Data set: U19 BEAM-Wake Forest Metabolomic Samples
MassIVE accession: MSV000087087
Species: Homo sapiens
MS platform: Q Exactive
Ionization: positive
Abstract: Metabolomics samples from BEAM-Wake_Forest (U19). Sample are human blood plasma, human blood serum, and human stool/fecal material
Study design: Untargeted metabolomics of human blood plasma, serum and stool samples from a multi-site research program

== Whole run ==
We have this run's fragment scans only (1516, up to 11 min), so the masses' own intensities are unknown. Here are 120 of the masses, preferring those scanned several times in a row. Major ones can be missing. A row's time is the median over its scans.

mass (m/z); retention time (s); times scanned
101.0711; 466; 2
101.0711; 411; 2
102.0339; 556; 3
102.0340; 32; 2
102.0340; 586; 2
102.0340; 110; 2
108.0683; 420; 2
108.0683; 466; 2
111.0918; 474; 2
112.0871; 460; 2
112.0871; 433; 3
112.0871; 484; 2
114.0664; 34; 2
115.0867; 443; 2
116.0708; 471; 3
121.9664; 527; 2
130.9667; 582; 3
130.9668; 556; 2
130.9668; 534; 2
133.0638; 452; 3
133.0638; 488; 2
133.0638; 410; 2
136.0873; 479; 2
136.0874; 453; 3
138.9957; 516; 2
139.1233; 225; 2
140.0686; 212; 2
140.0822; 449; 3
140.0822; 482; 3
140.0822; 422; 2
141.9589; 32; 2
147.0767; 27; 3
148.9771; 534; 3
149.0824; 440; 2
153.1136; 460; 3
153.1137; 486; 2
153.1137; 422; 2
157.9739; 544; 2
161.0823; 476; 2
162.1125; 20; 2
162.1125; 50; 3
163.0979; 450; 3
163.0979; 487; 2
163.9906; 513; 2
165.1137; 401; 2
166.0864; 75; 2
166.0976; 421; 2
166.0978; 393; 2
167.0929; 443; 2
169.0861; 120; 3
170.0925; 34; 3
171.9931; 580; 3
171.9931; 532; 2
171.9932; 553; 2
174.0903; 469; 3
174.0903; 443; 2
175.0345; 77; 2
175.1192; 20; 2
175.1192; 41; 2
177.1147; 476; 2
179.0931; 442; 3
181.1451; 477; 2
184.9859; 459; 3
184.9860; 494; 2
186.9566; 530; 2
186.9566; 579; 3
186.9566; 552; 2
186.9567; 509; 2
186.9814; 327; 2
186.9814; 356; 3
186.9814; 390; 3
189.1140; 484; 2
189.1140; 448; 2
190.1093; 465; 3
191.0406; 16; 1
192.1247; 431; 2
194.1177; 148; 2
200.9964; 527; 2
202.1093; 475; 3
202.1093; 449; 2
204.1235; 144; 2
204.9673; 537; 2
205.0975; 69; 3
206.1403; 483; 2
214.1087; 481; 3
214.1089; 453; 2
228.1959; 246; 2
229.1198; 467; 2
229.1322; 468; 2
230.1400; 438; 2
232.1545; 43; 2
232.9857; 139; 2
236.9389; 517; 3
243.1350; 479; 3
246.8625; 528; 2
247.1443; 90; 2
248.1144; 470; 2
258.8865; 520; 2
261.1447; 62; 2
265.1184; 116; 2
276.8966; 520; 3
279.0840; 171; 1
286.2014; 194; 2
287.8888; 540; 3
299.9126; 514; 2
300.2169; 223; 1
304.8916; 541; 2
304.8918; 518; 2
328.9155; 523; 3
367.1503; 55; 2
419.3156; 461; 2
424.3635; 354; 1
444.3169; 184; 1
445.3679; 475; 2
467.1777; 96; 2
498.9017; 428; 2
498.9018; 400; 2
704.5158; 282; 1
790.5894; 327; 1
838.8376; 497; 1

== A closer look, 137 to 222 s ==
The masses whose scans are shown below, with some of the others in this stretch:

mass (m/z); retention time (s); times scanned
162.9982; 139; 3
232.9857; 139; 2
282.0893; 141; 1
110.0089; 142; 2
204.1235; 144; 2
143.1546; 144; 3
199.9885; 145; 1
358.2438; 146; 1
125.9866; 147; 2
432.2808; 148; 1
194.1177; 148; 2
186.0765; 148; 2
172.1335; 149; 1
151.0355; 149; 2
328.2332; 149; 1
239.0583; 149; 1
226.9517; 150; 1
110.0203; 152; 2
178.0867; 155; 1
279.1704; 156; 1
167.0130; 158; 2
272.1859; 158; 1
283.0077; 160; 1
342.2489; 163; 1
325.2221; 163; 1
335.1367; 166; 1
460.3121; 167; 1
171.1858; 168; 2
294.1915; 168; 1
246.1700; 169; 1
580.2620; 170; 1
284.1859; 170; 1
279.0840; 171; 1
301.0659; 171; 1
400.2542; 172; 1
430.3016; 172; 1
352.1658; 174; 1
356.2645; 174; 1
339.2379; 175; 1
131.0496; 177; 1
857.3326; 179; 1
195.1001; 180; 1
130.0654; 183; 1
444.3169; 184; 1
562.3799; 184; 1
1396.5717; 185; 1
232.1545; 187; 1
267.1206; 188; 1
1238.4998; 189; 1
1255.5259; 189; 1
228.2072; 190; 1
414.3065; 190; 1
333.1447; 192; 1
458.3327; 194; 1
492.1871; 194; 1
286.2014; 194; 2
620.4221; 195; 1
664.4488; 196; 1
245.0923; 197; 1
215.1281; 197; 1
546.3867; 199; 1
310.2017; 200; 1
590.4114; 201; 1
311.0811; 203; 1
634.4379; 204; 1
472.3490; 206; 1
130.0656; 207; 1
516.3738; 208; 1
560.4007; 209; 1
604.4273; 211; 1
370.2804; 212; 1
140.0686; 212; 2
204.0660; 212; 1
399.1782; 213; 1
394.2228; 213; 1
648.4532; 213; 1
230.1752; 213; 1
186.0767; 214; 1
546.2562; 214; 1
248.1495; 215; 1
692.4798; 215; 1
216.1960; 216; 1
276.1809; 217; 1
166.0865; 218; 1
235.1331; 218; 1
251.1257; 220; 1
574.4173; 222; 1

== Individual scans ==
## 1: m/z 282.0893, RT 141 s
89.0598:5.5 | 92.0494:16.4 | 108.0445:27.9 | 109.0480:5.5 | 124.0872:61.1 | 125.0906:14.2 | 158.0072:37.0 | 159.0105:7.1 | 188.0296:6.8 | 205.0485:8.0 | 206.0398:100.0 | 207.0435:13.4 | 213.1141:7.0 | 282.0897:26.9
Low-mass fragments fit 124.0872 C6H10N3+, 108.0445 C6H6NO+, 92.0494 C6H6N+, 89.0598 C4H9O2+.

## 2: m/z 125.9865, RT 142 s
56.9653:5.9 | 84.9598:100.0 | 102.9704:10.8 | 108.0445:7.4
Likely calcium adduct ion: CaC3H4NO2+. (p = 0.65)

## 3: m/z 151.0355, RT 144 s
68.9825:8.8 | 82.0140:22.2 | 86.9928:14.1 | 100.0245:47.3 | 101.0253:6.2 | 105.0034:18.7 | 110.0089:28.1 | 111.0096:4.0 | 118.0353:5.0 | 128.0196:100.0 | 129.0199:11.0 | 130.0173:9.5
Likely magnesium adduct ion: MgC5H7N2O2+. (p = 0.79)

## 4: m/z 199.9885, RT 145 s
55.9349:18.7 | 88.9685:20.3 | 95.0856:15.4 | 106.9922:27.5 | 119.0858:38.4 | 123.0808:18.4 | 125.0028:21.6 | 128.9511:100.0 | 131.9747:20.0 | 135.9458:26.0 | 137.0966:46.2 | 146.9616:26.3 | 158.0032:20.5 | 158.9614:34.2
Likely iron adduct ion: FeC5H8N2O3+. (p = 0.96)

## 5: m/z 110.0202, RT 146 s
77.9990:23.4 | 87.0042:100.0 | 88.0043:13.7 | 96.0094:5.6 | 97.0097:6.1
Likely inorganic or metal-containing ion. (p = 0.91)

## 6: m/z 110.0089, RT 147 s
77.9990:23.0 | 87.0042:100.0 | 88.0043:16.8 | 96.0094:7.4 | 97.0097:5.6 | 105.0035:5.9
Likely magnesium adduct ion: MgC3H4NO2+. (p = 0.94)

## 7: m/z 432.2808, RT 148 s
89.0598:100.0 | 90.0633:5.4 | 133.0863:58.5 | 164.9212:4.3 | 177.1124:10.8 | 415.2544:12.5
[M+NH4]+ of C18H38O10, probably Nonaethylene glycol, OCCOCCOCCOCCOCCOCCOCCOCCOCCO. (p = 0.87). Class: Organooxygen compounds.
Peaks:
89.0598 C4H9O2+ (*CCOCCO)
133.0863 C6H13O3+ (*CCOCCOCCO)
177.1124 C8H17O4+ (*CCOCCOCCOCCO)
415.2544 C18H39O10+ (NH3 lost)
Ranked candidates for C18H38O10 [M+NH4]+:
Nonaethylene glycol, OCCOCCOCCOCCOCCOCCOCCOCCOCCO: 0.87
not listed: 0.13

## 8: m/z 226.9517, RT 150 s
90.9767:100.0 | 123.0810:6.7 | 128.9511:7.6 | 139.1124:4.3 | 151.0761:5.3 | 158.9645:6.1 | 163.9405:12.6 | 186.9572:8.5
Likely salt cluster ion. (p = 0.80)

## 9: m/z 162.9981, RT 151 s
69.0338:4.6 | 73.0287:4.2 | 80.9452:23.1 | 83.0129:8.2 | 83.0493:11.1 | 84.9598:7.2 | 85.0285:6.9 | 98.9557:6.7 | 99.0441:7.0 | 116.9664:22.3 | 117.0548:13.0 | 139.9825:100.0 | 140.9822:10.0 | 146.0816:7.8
Likely inorganic or metal-containing ion. A better scan would help confirm this. (p = 0.78)

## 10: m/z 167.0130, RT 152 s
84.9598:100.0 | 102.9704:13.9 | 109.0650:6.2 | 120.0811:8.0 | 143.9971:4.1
Likely inorganic or metal-containing ion. (p = 0.80)

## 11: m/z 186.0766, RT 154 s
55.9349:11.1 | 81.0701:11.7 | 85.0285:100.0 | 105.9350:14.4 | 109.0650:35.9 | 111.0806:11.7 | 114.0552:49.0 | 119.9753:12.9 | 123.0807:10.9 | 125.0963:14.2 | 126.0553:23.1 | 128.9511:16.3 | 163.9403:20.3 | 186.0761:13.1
Best ion formula, uncertain: C8H12NO4+. The call may need more than this one scan. (p = 0.64).
Peaks:
81.0701 C6H9+
85.0285 C4H5O2+
109.0650 C7H9O+ (CH3NO3 lost)
111.0806 C7H11O+ (CHNO3 lost)
114.0552 C5H8NO2+ (C3H4O2 lost)
126.0553 C6H8NO2+ (C2H4O2 lost)
186.0761 C8H12NO4+ (precursor)

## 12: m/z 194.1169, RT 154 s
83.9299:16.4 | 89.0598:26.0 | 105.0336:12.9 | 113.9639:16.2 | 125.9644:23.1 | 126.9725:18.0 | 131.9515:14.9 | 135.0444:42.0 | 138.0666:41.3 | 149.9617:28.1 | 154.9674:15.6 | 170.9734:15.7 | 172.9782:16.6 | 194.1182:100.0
The ion is C11H16NO2+. A better scan would help confirm this.

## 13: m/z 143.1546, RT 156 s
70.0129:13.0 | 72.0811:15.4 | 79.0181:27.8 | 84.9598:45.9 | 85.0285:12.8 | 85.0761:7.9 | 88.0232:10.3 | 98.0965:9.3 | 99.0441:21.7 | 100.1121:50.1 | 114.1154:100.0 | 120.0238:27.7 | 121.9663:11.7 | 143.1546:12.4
Ion C8H19N2+, likely [M+H]+ of C8H18N2; structure open.

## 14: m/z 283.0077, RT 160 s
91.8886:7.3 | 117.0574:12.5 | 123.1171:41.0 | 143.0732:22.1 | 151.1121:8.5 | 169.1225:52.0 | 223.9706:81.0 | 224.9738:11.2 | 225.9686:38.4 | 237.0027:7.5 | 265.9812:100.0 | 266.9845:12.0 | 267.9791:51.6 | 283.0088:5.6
Ion C11H12BrN2O2+, likely [M+H]+ of C11H11BrN2O2; structure open. (p = 0.93). Class: Indoles and derivatives. A better scan would help confirm this.
Peaks:
117.0574 C8H7N+•
143.0732 C10H9N+•
223.9706 C9H7BrNO+ (C2H5NO lost)
237.0027 C10H10BrN2+ (CH2O2 lost)
265.9812 C11H9BrNO2+ (NH3 lost)
283.0088 C11H12BrN2O2+ (precursor)
Ranked candidates for C11H11BrN2O2 [M+H]+:
2-amino-3-(6-bromo-1H-indol-3-yl)propanoic acid, NC(Cc1c[nH]c2cc(Br)ccc12)C(=O)O: 0.25
5-Bromo-tryptophan, NC(Cc1c[nH]c2ccc(Br)cc12)C(=O)O: 0.20
not listed: 0.55

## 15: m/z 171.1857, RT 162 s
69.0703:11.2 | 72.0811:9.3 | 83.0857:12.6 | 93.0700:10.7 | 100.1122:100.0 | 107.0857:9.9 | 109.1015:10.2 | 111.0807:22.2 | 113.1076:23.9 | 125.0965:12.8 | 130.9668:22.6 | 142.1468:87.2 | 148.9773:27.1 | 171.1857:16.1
Ion C10H23N2+, likely [M+H]+ of C10H22N2; structure open. (p = 0.86).
Peaks:
69.0703 C5H9+
72.0811 C4H10N+ (C6H13N lost)
83.0857 C6H11+ (C4H12N2 lost)
93.0700 C7H9+
100.1122 C6H14N+ (C4H9N lost)
113.1076 C6H13N2+ (C4H10 lost)
171.1857 C10H23N2+ (precursor)
Ranked candidates for C10H22N2 [M+H]+:
N,N,N',N'-tetraethylethene-1,2-diamine, CCN(C=CN(CC)CC)CC: 0.17
not listed: 0.83

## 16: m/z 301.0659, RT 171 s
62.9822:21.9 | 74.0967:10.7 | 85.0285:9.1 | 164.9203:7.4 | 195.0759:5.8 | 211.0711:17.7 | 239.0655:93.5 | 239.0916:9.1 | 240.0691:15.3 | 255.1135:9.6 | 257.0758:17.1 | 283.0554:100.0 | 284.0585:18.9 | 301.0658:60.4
Precursor loses H2O to 283.0554, CO2 to 257.0758. Low-mass fragments fit 85.0285 C4H5O2+, 74.0967 C4H12N+.

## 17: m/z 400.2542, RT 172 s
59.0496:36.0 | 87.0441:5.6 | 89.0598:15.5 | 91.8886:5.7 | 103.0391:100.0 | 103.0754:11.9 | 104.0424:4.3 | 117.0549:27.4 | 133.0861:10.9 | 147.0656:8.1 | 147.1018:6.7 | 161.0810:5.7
Ion C17H38NO9+, likely [M+NH4]+ of C17H34O9; structure open. (p = 0.99). Class: Carboxylic acids and derivatives.
Peaks:
59.0496 C3H7O+
87.0441 C4H7O2+
89.0598 C4H9O2+
103.0391 C4H7O3+
103.0754 C5H11O2+
117.0549 C5H9O3+
133.0861 C6H13O3+
147.0656 C6H11O4+
147.1018 C7H15O3+
161.0810 C7H13O4+
Ranked candidates for C17H34O9 [M+NH4]+:
CCOCCOCCOCCOCCOCCOCCOCC(=O)OC: 0.14
CCOC(=O)COCCOCCOCCOCCOCCOCCOC: 0.12
not listed: 0.74

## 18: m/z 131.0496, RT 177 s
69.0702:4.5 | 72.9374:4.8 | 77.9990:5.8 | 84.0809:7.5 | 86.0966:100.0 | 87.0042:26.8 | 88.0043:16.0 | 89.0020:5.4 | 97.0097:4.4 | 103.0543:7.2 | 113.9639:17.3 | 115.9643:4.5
Low-mass fragments fit 103.0543 C8H7+, 84.0809 C5H10N+.

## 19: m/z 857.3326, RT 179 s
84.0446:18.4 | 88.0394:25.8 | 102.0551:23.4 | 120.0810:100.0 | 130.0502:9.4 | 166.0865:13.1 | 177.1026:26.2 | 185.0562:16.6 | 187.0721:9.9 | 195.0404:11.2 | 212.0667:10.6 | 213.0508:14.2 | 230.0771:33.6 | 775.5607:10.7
Low-mass fragments fit 130.0502 C5H8NO3+, 120.0810 C8H10N+, 102.0551 C4H8NO2+, 88.0394 C3H6NO2+, 84.0446 C4H6NO+. Often a marker: 120.0810 (phenylalanine immonium), 84.0446 (glutamate or glutamine fragment); isomers are possible.

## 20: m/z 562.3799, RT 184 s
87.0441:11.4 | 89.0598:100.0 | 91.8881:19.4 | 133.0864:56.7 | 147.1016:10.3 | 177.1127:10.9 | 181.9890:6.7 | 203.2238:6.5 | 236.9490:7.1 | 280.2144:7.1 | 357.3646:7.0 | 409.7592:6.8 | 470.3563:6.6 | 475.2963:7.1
Low-mass fragments fit 147.1016 C7H15O3+, 133.0864 C6H13O3+, 89.0598 C4H9O2+, 87.0441 C4H7O2+. Often a marker: 133.0864 (polyethylene glycol unit), 89.0598 (polyethylene glycol unit); isomers are possible.

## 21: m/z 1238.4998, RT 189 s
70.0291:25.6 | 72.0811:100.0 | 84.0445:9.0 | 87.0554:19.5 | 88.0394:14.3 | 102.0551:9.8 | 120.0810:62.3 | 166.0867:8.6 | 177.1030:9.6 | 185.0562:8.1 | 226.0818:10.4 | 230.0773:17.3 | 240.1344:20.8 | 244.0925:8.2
Low-mass fragments fit 166.0867 C9H12NO2+, 120.0810 C8H10N+, 102.0551 C4H8NO2+, 88.0394 C3H6NO2+, 87.0554 C3H7N2O+, 84.0445 C4H6NO+, 72.0811 C4H10N+, 70.0291 C3H4NO+. Often a marker: 120.0810 (phenylalanine immonium); isomers are possible.

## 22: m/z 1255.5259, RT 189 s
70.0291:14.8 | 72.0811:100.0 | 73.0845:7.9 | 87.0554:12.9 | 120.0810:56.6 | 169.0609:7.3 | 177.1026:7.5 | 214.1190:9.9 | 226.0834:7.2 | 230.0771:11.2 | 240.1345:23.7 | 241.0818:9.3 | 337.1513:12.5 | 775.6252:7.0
Low-mass fragments fit 169.0609 C7H9N2O3+, 120.0810 C8H10N+, 87.0554 C3H7N2O+, 72.0811 C4H10N+, 70.0291 C3H4NO+. Often a marker: 120.0810 (phenylalanine immonium); isomers are possible.

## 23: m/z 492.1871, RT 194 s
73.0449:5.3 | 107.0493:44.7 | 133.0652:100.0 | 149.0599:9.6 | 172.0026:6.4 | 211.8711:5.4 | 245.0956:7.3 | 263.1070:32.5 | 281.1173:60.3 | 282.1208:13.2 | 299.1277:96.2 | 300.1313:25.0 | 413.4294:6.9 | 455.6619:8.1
[M+NH4]+ of C24H26O10; a weak lead is Enterolactone 3''-glucuronide, O=C1OCC(Cc2cccc(OC3OC(C(=O)O)C(O)C(O)C3O)c2)C1Cc1cccc(O)c1 or something close to it. (p = 0.51). Class: Lignan glycosides.
Peaks:
107.0493 C7H7O+
133.0652 C9H9O+
149.0599 C9H9O2+
245.0956 C18H13O+
263.1070 C18H15O2+
281.1173 C18H17O3+
299.1277 C18H19O4+
Ranked candidates for C24H26O10 [M+NH4]+:
Enterolactone 3''-glucuronide, O=C1OCC(Cc2cccc(OC3OC(C(=O)O)C(O)C(O)C3O)c2)C1Cc1cccc(O)c1: 0.26
Enterolactone 3'-glucuronide, O=C1OCC(Cc2cccc(O)c2)C1Cc1cccc(OC2OC(C(=O)O)C(O)C(O)C2O)c1: 0.24
not listed: 0.50

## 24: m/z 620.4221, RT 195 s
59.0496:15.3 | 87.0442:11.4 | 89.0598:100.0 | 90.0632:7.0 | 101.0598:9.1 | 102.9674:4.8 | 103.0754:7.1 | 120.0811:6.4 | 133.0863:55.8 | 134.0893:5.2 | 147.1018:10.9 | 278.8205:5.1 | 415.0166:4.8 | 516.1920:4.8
Ion C28H62NO13+, likely [M+NH4]+ of C28H58O13; structure open. (p = 0.81). Class: Organooxygen compounds.
Peaks:
59.0496 C3H7O+
87.0442 C4H7O2+
89.0598 C4H9O2+
101.0598 C5H9O2+
103.0754 C5H11O2+
133.0863 C6H13O3+
147.1018 C7H15O3+
Ranked candidates for C28H58O13 [M+NH4]+:
COCCOCCOCCOCCOCCOCCOCCOCCOCCOCCOCCOCCOC(C)C: 0.10
not listed: 0.90

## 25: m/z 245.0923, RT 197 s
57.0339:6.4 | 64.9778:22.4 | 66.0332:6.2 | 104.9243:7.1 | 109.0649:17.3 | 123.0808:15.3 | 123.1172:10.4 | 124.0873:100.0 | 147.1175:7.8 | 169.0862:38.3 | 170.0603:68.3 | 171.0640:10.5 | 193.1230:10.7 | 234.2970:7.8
Ion C13H13N2O3+, likely [M+H]+ of C13H12N2O3; structure open.

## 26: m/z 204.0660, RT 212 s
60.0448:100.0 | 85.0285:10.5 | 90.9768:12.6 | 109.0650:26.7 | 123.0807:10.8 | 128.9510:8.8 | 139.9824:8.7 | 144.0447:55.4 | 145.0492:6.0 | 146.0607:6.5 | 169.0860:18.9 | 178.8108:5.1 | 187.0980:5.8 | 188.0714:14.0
Best ion formula, uncertain: C11H10NO3+. The call may need more than this one scan.

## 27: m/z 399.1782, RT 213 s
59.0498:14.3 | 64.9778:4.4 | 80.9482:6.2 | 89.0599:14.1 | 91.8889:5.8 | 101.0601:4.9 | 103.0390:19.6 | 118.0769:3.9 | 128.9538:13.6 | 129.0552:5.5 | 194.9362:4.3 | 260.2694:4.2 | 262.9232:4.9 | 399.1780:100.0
Low-mass fragments fit 129.0552 C6H9O3+, 103.0390 C4H7O3+, 101.0601 C5H9O2+, 89.0599 C4H9O2+, 59.0498 C3H7O+. Often a marker: 89.0599 (polyethylene glycol unit); isomers are possible. Candidate ion formulas, none certain: C16H32O9P+, score 0.13.

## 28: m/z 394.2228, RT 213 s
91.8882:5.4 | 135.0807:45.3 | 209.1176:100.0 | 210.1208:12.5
[M+NH4]+ of C21H28O6; best candidate, uncertain: Bisphenol A bis(2,3-dihydroxypropyl) ether, CC(C)(c1ccc(OCC(O)CO)cc1)c1ccc(OCC(O)CO)cc1. A better scan would help confirm this. (p = 0.66).
Peaks:
135.0807 C9H11O+
209.1176 C12H17O3+
Ranked candidates for C21H28O6 [M+NH4]+:
Bisphenol A bis(2,3-dihydroxypropyl) ether, CC(C)(c1ccc(OCC(O)CO)cc1)c1ccc(OCC(O)CO)cc1: 0.66
not listed: 0.34

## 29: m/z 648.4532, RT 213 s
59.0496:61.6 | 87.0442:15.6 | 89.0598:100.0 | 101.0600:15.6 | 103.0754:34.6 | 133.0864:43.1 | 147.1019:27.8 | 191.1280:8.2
Ion C30H66NO13+, likely [M+NH4]+ of C30H62O13; structure open. (p = 0.86). Class: Organooxygen compounds.
Peaks:
59.0496 C3H7O+
87.0442 C4H7O2+
89.0598 C4H9O2+
101.0600 C5H9O2+
103.0754 C5H11O2+
133.0864 C6H13O3+
147.1019 C7H15O3+
191.1280 C9H19O4+

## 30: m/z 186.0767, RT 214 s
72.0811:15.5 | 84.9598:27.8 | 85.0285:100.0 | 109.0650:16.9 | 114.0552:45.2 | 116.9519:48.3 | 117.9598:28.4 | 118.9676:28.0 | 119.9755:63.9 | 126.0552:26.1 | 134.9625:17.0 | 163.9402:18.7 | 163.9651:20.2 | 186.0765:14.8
Best ion formula, uncertain: C8H12NO4+. The call may need more than this one scan. Much of the strong signal is not assigned to this ion.

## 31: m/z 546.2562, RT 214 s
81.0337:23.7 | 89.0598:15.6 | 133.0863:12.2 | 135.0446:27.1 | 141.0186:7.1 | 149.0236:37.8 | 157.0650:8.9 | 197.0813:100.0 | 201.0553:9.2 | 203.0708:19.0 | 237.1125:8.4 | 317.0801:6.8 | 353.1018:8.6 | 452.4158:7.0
Low-mass fragments fit 141.0186 C6H5O4+, 133.0863 C6H13O3+, 89.0598 C4H9O2+, 81.0337 C5H5O+. Often a marker: 89.0598 (polyethylene glycol unit); isomers are possible.

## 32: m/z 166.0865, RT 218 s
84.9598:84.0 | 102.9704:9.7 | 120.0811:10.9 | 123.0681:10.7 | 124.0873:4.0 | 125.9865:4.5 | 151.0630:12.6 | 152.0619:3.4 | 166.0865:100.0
The ion is C9H12NO2+. A better scan would help confirm this.

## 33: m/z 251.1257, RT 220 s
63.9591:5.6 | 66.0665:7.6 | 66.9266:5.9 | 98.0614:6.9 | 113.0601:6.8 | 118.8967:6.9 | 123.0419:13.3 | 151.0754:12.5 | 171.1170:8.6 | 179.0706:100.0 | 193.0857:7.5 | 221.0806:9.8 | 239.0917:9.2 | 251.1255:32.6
Best ion formula, uncertain: C12H20NaO4+. A better scan would help confirm this.

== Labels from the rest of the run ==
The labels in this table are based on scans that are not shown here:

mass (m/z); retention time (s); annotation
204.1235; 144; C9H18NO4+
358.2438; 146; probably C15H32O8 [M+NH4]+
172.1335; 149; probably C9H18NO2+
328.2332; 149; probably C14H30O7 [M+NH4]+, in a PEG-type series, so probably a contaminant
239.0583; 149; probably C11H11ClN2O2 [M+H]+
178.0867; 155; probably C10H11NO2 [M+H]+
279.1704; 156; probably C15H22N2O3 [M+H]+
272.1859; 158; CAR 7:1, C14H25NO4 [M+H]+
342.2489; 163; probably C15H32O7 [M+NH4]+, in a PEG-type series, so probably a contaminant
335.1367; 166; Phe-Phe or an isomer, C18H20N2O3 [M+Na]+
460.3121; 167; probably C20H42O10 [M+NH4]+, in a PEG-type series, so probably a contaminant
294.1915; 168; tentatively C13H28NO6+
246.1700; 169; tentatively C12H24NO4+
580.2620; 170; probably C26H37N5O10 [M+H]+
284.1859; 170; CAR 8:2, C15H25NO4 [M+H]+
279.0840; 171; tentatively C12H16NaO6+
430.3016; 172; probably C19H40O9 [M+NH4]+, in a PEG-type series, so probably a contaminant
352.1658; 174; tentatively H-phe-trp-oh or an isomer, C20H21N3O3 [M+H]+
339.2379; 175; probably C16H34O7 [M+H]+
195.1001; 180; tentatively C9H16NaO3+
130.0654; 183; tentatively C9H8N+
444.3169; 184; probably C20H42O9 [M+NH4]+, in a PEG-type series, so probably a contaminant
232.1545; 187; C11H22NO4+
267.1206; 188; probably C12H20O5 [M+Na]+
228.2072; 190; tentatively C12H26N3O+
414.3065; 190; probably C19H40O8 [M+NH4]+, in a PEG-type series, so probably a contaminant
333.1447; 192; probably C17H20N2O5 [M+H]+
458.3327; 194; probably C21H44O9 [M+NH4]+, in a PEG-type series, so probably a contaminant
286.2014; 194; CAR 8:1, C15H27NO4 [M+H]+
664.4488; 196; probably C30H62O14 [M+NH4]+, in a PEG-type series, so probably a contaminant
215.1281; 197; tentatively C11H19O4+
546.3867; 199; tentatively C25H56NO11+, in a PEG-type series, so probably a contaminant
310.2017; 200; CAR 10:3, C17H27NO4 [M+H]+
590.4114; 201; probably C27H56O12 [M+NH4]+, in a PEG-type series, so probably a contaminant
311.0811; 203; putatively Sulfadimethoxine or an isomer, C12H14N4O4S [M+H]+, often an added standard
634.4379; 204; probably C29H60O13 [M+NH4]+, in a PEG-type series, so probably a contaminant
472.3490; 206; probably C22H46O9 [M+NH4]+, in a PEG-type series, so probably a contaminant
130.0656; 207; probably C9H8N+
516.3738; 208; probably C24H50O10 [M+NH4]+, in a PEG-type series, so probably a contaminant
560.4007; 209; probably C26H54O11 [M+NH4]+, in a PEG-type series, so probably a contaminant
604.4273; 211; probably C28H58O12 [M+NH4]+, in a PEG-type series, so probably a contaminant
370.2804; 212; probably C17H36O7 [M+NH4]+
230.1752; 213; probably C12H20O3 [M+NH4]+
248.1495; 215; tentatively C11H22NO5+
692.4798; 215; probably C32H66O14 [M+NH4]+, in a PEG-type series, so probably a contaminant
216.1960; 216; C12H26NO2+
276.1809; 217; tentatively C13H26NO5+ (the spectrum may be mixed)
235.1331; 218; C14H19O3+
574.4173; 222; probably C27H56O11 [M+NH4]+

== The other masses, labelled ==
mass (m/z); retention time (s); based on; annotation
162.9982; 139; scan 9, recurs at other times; probably an inorganic or metal-containing ion (perhaps background, or a peak's tail)
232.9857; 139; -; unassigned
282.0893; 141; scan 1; unassigned
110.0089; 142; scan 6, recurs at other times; probably a magnesium adduct ion (perhaps background, or a peak's tail)
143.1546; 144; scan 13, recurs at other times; probably C8H18N2 [M+H]+ (perhaps background, or a peak's tail)
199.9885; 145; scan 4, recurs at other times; probably an iron adduct ion (perhaps background, or a peak's tail)
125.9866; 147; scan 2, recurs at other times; probably a calcium adduct ion (perhaps background, or a peak's tail)
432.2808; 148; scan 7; likely Nonaethylene glycol, C18H38O10 [M+NH4]+, usually a lab contaminant
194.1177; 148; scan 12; probably C11H16NO2+
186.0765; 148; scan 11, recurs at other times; tentatively C8H12NO4+ (perhaps background, or a peak's tail)
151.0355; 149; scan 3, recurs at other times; probably a magnesium adduct ion (perhaps background, or a peak's tail)
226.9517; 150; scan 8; probably a salt cluster ion
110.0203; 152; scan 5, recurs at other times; probably an inorganic or metal-containing ion (perhaps background, or a peak's tail)
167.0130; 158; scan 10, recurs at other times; probably an inorganic or metal-containing ion (perhaps background, or a peak's tail)
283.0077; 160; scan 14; probably C11H11BrN2O2 [M+H]+
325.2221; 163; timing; probably [M+H]+ of the molecule that gives 342.2489 (C15H32O7), in a PEG-type series, so probably a contaminant
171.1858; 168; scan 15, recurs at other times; probably C10H22N2 [M+H]+ (perhaps background, or a peak's tail)
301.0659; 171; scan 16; unassigned
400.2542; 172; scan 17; probably C17H34O9 [M+NH4]+
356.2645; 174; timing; probably [M+NH4]+ of the molecule that gives 339.2379 (C16H34O7)
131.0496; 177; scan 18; unassigned
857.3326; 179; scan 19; unassigned
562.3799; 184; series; likely a PEG-type polymer or detergent, in a series 44.026 Da apart in neutral mass
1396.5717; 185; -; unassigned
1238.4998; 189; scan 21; unassigned
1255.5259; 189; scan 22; unassigned
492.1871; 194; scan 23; tentatively Enterolactone 3''-glucuronide or an isomer, C24H26O10 [M+NH4]+
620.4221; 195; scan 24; probably C28H58O13 [M+NH4]+, in a PEG-type series, so probably a contaminant
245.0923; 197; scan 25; probably C13H12N2O3 [M+H]+
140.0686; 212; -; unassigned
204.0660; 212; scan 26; tentatively C11H10NO3+
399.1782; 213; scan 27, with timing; probably [M+Na]+ of the molecule that gives 394.2228 (tentatively Bisphenol A bis(2,3-dihydroxypropyl) ether), usually a lab contaminant
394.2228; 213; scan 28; tentatively Bisphenol A bis(2,3-dihydroxypropyl) ether, C21H28O6 [M+NH4]+, usually a lab contaminant
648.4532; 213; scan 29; probably C30H62O13 [M+NH4]+, in a PEG-type series, so probably a contaminant
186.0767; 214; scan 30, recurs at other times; tentatively C8H12NO4+ (the spectrum may be mixed) (perhaps background, or a peak's tail)
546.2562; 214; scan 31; unassigned
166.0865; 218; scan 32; probably C9H12NO2+
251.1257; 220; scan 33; tentatively C12H20NaO4+

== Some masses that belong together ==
- At 163 s, 2 masses probably come from one molecule, C15H32O7, in a PEG-type series, so probably a contaminant: 342.2489 [M+NH4]+ and 325.2221 [M+H]+.
- At 175 s, 2 masses probably come from one molecule, C16H34O7: 339.2379 [M+H]+ and 356.2645 [M+NH4]+.
- At 213 s, 2 masses probably come from one molecule, tentatively Bisphenol A bis(2,3-dihydroxypropyl) ether (C21H28O6), usually a lab contaminant: 394.2228 [M+NH4]+ and 399.1782 [M+Na]+.